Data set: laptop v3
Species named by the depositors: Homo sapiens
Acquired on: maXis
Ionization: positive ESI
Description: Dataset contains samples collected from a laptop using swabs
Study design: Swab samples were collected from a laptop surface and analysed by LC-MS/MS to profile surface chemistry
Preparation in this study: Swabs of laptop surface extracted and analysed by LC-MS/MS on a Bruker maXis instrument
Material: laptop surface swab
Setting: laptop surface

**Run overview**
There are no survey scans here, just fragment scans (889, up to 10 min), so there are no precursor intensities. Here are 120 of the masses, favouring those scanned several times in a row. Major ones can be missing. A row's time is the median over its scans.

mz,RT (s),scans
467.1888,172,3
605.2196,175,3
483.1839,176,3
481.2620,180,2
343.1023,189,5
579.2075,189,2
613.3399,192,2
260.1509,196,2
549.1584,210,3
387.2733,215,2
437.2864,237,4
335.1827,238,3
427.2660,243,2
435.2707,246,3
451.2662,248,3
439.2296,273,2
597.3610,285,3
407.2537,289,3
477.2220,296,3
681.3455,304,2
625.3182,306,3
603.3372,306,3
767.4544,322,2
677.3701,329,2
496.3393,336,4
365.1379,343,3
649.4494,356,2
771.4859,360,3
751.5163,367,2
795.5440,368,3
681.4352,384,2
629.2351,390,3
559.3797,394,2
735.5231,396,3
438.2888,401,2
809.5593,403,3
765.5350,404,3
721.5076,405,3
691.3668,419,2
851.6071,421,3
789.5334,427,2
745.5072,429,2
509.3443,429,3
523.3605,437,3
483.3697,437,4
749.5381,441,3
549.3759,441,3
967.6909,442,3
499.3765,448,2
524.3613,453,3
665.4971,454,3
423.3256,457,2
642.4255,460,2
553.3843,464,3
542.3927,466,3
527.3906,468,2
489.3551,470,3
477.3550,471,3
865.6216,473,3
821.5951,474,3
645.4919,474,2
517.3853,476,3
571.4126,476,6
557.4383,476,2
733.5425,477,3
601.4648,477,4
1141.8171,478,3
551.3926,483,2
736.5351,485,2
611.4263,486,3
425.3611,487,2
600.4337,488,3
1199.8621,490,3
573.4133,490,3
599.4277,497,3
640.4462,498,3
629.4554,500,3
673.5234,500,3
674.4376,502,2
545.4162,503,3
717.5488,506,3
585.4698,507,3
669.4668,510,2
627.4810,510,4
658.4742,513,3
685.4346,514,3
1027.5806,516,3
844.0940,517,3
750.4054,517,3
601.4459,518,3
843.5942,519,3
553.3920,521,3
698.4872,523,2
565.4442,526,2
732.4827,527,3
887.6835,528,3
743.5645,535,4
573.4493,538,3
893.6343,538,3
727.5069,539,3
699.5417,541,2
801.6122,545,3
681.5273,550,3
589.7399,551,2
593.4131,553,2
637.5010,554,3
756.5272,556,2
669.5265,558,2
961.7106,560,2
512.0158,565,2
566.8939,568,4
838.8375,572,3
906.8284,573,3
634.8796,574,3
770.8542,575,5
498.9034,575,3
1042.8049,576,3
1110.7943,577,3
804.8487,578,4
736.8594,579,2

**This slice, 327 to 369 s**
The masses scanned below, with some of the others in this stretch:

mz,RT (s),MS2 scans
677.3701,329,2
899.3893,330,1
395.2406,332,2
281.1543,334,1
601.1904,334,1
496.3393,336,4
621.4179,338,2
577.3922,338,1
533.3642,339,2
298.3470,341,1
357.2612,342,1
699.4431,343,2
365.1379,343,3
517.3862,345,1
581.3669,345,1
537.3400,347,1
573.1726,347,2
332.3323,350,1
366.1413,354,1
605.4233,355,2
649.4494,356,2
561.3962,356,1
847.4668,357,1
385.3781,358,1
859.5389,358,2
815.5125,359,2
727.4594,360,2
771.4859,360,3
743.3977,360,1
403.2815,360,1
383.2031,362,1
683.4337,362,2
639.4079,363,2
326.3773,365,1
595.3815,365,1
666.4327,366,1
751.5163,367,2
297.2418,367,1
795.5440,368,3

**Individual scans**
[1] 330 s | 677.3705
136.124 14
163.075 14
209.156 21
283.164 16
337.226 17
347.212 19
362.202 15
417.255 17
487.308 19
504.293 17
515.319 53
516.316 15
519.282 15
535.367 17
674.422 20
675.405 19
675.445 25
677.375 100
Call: Tentative composition C31H58NaO14+. A better scan would help confirm this.

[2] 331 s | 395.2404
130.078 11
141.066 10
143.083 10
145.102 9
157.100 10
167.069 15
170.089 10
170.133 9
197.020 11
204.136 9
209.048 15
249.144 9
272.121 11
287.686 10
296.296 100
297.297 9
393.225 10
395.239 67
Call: Small ions: 141.066 C6H9N2O2+. No confident formula. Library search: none.

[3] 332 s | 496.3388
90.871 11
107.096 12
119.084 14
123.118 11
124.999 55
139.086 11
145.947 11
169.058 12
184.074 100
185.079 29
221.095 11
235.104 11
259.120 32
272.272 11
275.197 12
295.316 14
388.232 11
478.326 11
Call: Tentative composition C24H51NO7P+.

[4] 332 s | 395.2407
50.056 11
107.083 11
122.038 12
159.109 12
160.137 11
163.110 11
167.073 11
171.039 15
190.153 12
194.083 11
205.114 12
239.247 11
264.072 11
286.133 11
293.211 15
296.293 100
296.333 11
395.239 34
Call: Small ions: 171.039 C6H7N2O4+. No confident formula. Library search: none.

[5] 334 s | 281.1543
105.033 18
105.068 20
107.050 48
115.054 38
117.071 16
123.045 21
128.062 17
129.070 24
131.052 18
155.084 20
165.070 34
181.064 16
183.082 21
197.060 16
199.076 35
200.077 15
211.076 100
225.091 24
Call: The ion is C19H21O2+. (p = 0.96).
Assigned peaks: 105.033 C7H5O+ | 115.054 C9H7+ | 128.062 C10H8+• | 129.070 C10H9+ | 165.070 C13H9+ | 181.064 C13H9O+ | 197.060 C13H9O2+ | 199.076 C13H11O2+ | 211.076 C14H11O2+ | 225.091 C15H13O2+

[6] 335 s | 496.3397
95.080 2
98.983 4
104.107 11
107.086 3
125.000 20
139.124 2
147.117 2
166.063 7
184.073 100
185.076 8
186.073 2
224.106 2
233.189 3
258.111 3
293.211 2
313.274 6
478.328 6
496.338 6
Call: [M+H]+ of LPC 16:0, C24H50NO7P (rule-based lipid annotation).
Assigned peaks: 98.983 H4O4P+ | 104.107 C5H14NO+ | 125.000 C2H6O4P+ | 166.063 C5H13NO3P+ | 184.073 C5H15NO4P+ | 313.274 C19H37O3+ | 478.328 C24H49NO6P+ | 496.338 C24H51NO7P+ (precursor)

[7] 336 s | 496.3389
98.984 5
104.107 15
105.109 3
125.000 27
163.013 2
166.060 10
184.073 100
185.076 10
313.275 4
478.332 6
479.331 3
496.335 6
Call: lysophosphatidylcholine; LPC 16:0; C24H50NO7P; [M+H]+. Branching and the place of the chain on the backbone are not determined.
Assigned peaks: 98.984 H4O4P+ | 104.107 C5H14NO+ | 125.000 C2H6O4P+ | 184.073 C5H15NO4P+ | 496.335 C24H51NO7P+ (precursor)

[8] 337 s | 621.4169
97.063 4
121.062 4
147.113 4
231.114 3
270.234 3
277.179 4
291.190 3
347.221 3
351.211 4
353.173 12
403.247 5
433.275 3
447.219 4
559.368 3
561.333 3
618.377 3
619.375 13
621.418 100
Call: Small ions: 147.113 C6H15N2O2+. No confident formula. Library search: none.

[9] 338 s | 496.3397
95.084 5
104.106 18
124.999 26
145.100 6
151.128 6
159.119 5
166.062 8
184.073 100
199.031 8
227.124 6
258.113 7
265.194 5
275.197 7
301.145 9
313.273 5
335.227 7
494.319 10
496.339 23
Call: Fragments are those of a lysophosphatidylcholine. Mass fits LPC 16:0, C24H50NO7P, as [M+H]+.
Assigned peaks: 104.106 C5H14NO+ | 124.999 C2H6O4P+ | 145.100 C11H13+ | 166.062 C5H13NO3P+ | 184.073 C5H15NO4P+ | 265.194 C20H25+ | 313.273 C19H37O3+ | 496.339 C24H51NO7P+ (precursor)

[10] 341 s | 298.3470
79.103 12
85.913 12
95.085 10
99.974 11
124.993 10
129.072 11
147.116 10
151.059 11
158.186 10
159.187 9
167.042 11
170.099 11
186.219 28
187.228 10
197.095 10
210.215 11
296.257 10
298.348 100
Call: Tentative composition C20H44N+. Much of the strong signal is not assigned to this ion.

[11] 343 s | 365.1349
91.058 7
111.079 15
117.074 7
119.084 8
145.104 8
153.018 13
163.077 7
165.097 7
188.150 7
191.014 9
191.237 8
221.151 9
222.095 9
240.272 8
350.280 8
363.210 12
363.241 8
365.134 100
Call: The ion is C20H22NaO5+. Another ion of the same compound would help confirm this.

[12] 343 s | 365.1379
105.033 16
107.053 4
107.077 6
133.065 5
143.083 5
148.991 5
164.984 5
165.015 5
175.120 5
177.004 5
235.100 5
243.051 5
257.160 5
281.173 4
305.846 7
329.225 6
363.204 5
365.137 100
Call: Tentative composition C20H22NaO5+. Another ion of the same compound would help confirm this.

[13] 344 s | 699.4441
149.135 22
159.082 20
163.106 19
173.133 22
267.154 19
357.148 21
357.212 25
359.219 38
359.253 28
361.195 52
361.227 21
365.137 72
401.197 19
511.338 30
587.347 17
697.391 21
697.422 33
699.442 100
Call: Small ions: 173.133 C13H17+. No confident formula. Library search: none.

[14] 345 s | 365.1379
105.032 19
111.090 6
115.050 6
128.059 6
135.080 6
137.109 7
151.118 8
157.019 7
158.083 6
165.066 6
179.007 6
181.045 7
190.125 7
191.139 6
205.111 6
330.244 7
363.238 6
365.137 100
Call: Tentative composition C20H22NaO5+. Another ion of the same compound would help confirm this.

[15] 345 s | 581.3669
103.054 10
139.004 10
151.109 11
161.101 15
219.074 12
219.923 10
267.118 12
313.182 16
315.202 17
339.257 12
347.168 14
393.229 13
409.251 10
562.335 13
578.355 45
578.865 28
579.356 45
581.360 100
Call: Small ions: 103.054 C8H7+. No confident formula. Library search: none.

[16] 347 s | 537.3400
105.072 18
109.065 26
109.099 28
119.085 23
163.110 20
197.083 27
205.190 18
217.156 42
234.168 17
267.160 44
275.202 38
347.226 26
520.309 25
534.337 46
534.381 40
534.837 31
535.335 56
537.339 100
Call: Small ions: 119.085 C9H11+, 109.065 C7H9O+. No confident formula. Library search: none.

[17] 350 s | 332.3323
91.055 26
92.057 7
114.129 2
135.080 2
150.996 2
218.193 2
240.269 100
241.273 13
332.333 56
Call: [M]+ of C23H42N; a weak lead is Benzyl-dimethyl-tetradecylammonium, CCCCCCCCCCCCCC[N+](C)(C)Cc1ccccc1 or something close to it. (p = 0.57). Class: Benzene and substituted derivatives. A better scan would help confirm this.
Assigned peaks: 240.269 C16H34N+ | 332.333 C23H42N+ (precursor)

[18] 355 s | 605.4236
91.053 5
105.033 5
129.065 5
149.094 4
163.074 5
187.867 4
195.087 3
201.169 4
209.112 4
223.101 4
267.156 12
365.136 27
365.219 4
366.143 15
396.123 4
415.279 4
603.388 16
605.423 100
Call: Small ions: 129.065 C5H9N2O2+. No confident formula. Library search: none.

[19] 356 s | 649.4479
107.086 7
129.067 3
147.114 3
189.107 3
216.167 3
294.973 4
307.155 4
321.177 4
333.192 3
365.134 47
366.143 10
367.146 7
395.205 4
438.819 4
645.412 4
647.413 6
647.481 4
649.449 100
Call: Small ions: 107.086 C8H11+. No confident formula. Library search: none.

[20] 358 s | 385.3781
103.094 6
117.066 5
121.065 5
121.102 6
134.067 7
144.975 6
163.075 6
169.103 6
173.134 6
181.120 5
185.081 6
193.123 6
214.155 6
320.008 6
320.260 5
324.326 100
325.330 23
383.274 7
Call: Small ions: 121.102 C9H13+. Tentative formulas, best first: C23H49N2O2+ 0.18. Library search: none.

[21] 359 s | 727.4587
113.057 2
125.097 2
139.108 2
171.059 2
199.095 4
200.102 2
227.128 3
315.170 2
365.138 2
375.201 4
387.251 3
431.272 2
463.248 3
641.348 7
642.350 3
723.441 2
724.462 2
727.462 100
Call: Tentative composition C39H67O12+. A better scan would help confirm this.

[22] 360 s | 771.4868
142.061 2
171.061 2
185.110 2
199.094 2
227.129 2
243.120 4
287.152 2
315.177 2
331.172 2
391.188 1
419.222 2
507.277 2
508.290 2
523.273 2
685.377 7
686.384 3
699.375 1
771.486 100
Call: Tentative composition C39H72NaO13+. (p = 0.58).
Structure candidates for C39H72O13 [M+Na]+, most likely first: CCCCCCCCCc1ccc(OCCOCCOCCOCCOCCOCCOCCOCCOCCOCCOCCOCCO)cc1, p=20% | something else, p=80%
Assigned peaks: 199.094 C8H16NaO4+ | 227.129 C12H19O4+ | 243.120 C10H20NaO5+ | 315.177 C14H28NaO6+ | 331.172 C14H28NaO7+ | 685.377 C33H58NaO13+ | 686.384 C33H59NaO13+• | 771.486 C39H72NaO13+ (precursor)

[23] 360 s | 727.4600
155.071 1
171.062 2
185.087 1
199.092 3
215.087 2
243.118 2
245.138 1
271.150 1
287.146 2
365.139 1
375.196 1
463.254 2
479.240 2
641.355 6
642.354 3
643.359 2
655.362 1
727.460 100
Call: Tentative composition C37H68NaO12+. (p = 0.58).
Structure candidates for C37H68O12 [M+Na]+, most likely first: CCCCCCCCCc1ccc(OCCOCCOCCOCCOCCOCCOCCOCCOCCOCCOCCO)cc1, p=29% | something else, p=71%
Assigned peaks: 155.071 C8H11O3+ | 171.062 C6H12NaO4+ | 215.087 C17H11+ | 243.118 C19H15+ | 245.138 C12H21O5+ | 271.150 C12H24NaO5+ | 287.146 C12H24NaO6+ | 375.196 C25H27O3+ | 642.354 C31H55NaO12+• | 655.362 C32H56NaO12+ | 727.460 C37H68NaO12+ (precursor)

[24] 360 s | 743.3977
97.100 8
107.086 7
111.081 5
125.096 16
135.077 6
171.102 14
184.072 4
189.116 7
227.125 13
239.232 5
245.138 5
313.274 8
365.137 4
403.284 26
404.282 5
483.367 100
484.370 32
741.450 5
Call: Tentatively the lipid PI 25:1;O2 (C34H63O15P, [M+H]+). (p = 0.63).
Assigned peaks: 97.100 C7H13+ | 107.086 C8H11+ | 111.081 C7H11O+ | 125.096 C8H13O+ | 171.102 C9H15O3+ | 245.138 C12H21O5+ | 313.274 C19H37O3+ | 403.284 C25H39O4+ | 483.367 C28H51O6+

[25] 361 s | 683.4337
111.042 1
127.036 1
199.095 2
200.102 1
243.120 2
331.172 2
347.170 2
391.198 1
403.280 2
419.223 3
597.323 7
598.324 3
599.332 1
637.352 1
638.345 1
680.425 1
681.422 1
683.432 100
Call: Tentative composition C37H63O11+.

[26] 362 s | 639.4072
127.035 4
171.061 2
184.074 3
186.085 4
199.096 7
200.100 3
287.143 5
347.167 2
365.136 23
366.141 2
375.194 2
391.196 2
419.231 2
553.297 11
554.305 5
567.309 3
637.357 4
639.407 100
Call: Tentative composition C33H60NaO10+. A better scan would help confirm this.

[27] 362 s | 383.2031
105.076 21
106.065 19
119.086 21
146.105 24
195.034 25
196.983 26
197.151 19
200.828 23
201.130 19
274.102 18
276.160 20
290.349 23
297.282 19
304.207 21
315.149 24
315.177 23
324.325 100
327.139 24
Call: Neutral losses: C4H8 to 327.139. Small ions: 119.086 C9H11+, 106.065 C7H8N+. No confident formula. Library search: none.

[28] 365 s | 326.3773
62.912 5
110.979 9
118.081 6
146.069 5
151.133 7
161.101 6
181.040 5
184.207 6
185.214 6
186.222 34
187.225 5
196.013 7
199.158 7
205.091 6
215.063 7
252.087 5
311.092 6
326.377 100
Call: [M]+ of C22H48N; a weak lead is Didecyl-dimethylammonium, CCCCCCCCCC[N+](C)(C)CCCCCCCCCC or something close to it.

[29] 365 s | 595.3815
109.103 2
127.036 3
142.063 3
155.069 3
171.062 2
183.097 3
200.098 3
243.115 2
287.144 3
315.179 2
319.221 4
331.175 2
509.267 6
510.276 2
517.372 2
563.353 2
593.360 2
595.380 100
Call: The ion is C31H56NaO9+. A better scan would help confirm this.

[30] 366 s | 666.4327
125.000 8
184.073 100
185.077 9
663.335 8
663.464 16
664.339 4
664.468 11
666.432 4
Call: Likely the lipid PC 25:1;O2 (C33H64NO10P, [M+H]+). (p = 0.81).
Assigned peaks: 125.000 C2H6O4P+ | 184.073 C5H15NO4P+ | 666.432 C33H65NO10P+ (precursor)

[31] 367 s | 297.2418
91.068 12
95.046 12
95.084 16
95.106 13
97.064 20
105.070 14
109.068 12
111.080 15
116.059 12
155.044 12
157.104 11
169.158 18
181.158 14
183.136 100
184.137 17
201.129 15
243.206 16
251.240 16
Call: The ion is C18H33O3+.

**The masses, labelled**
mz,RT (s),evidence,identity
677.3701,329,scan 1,tentatively C31H58NaO14+
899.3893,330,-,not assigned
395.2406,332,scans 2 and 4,not assigned
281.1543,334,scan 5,C19H21O2+
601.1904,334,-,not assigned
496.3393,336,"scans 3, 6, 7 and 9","LPC 16:0, C24H50NO7P [M+H]+"
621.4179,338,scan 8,not assigned
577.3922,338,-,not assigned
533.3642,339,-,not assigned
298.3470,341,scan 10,tentatively C20H44N+ (the spectrum may be mixed)
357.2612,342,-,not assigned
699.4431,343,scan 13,not assigned
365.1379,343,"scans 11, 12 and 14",probably C20H22NaO5+
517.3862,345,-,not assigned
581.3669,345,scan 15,not assigned
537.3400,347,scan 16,not assigned
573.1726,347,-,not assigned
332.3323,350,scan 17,"tentatively Benzyl-dimethyl-tetradecylammonium or an isomer, C23H42N [M]+, usually a lab contaminant"
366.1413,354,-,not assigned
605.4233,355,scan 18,not assigned
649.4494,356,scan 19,not assigned
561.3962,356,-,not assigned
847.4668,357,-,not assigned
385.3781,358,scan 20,not assigned
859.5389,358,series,"probably an ethoxylated polymer, in a series 44.026 Da apart in neutral mass"
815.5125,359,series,"probably an ethoxylated polymer, in a series 44.026 Da apart in neutral mass"
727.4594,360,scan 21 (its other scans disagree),"tentatively C39H67O12+, in a PEG-type series, so probably a contaminant"
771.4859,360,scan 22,"tentatively C39H72NaO13+, in a PEG-type series, so probably a contaminant"
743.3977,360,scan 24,"tentatively PI 25:1;O2, C34H63O15P [M+H]+"
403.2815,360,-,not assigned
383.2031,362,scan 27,not assigned
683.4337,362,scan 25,"tentatively C37H63O11+, in a PEG-type series, so probably a contaminant"
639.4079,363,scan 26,"tentatively C33H60NaO10+, in a PEG-type series, so probably a contaminant"
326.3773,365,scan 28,"tentatively Didecyl-dimethylammonium or an isomer, C22H48N [M]+, usually a lab contaminant"
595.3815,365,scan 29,"probably C31H56NaO9+, in a PEG-type series, so probably a contaminant"
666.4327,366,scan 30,"likely PC 25:1;O2, C33H64NO10P [M+H]+"
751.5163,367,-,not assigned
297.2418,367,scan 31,probably C18H33O3+
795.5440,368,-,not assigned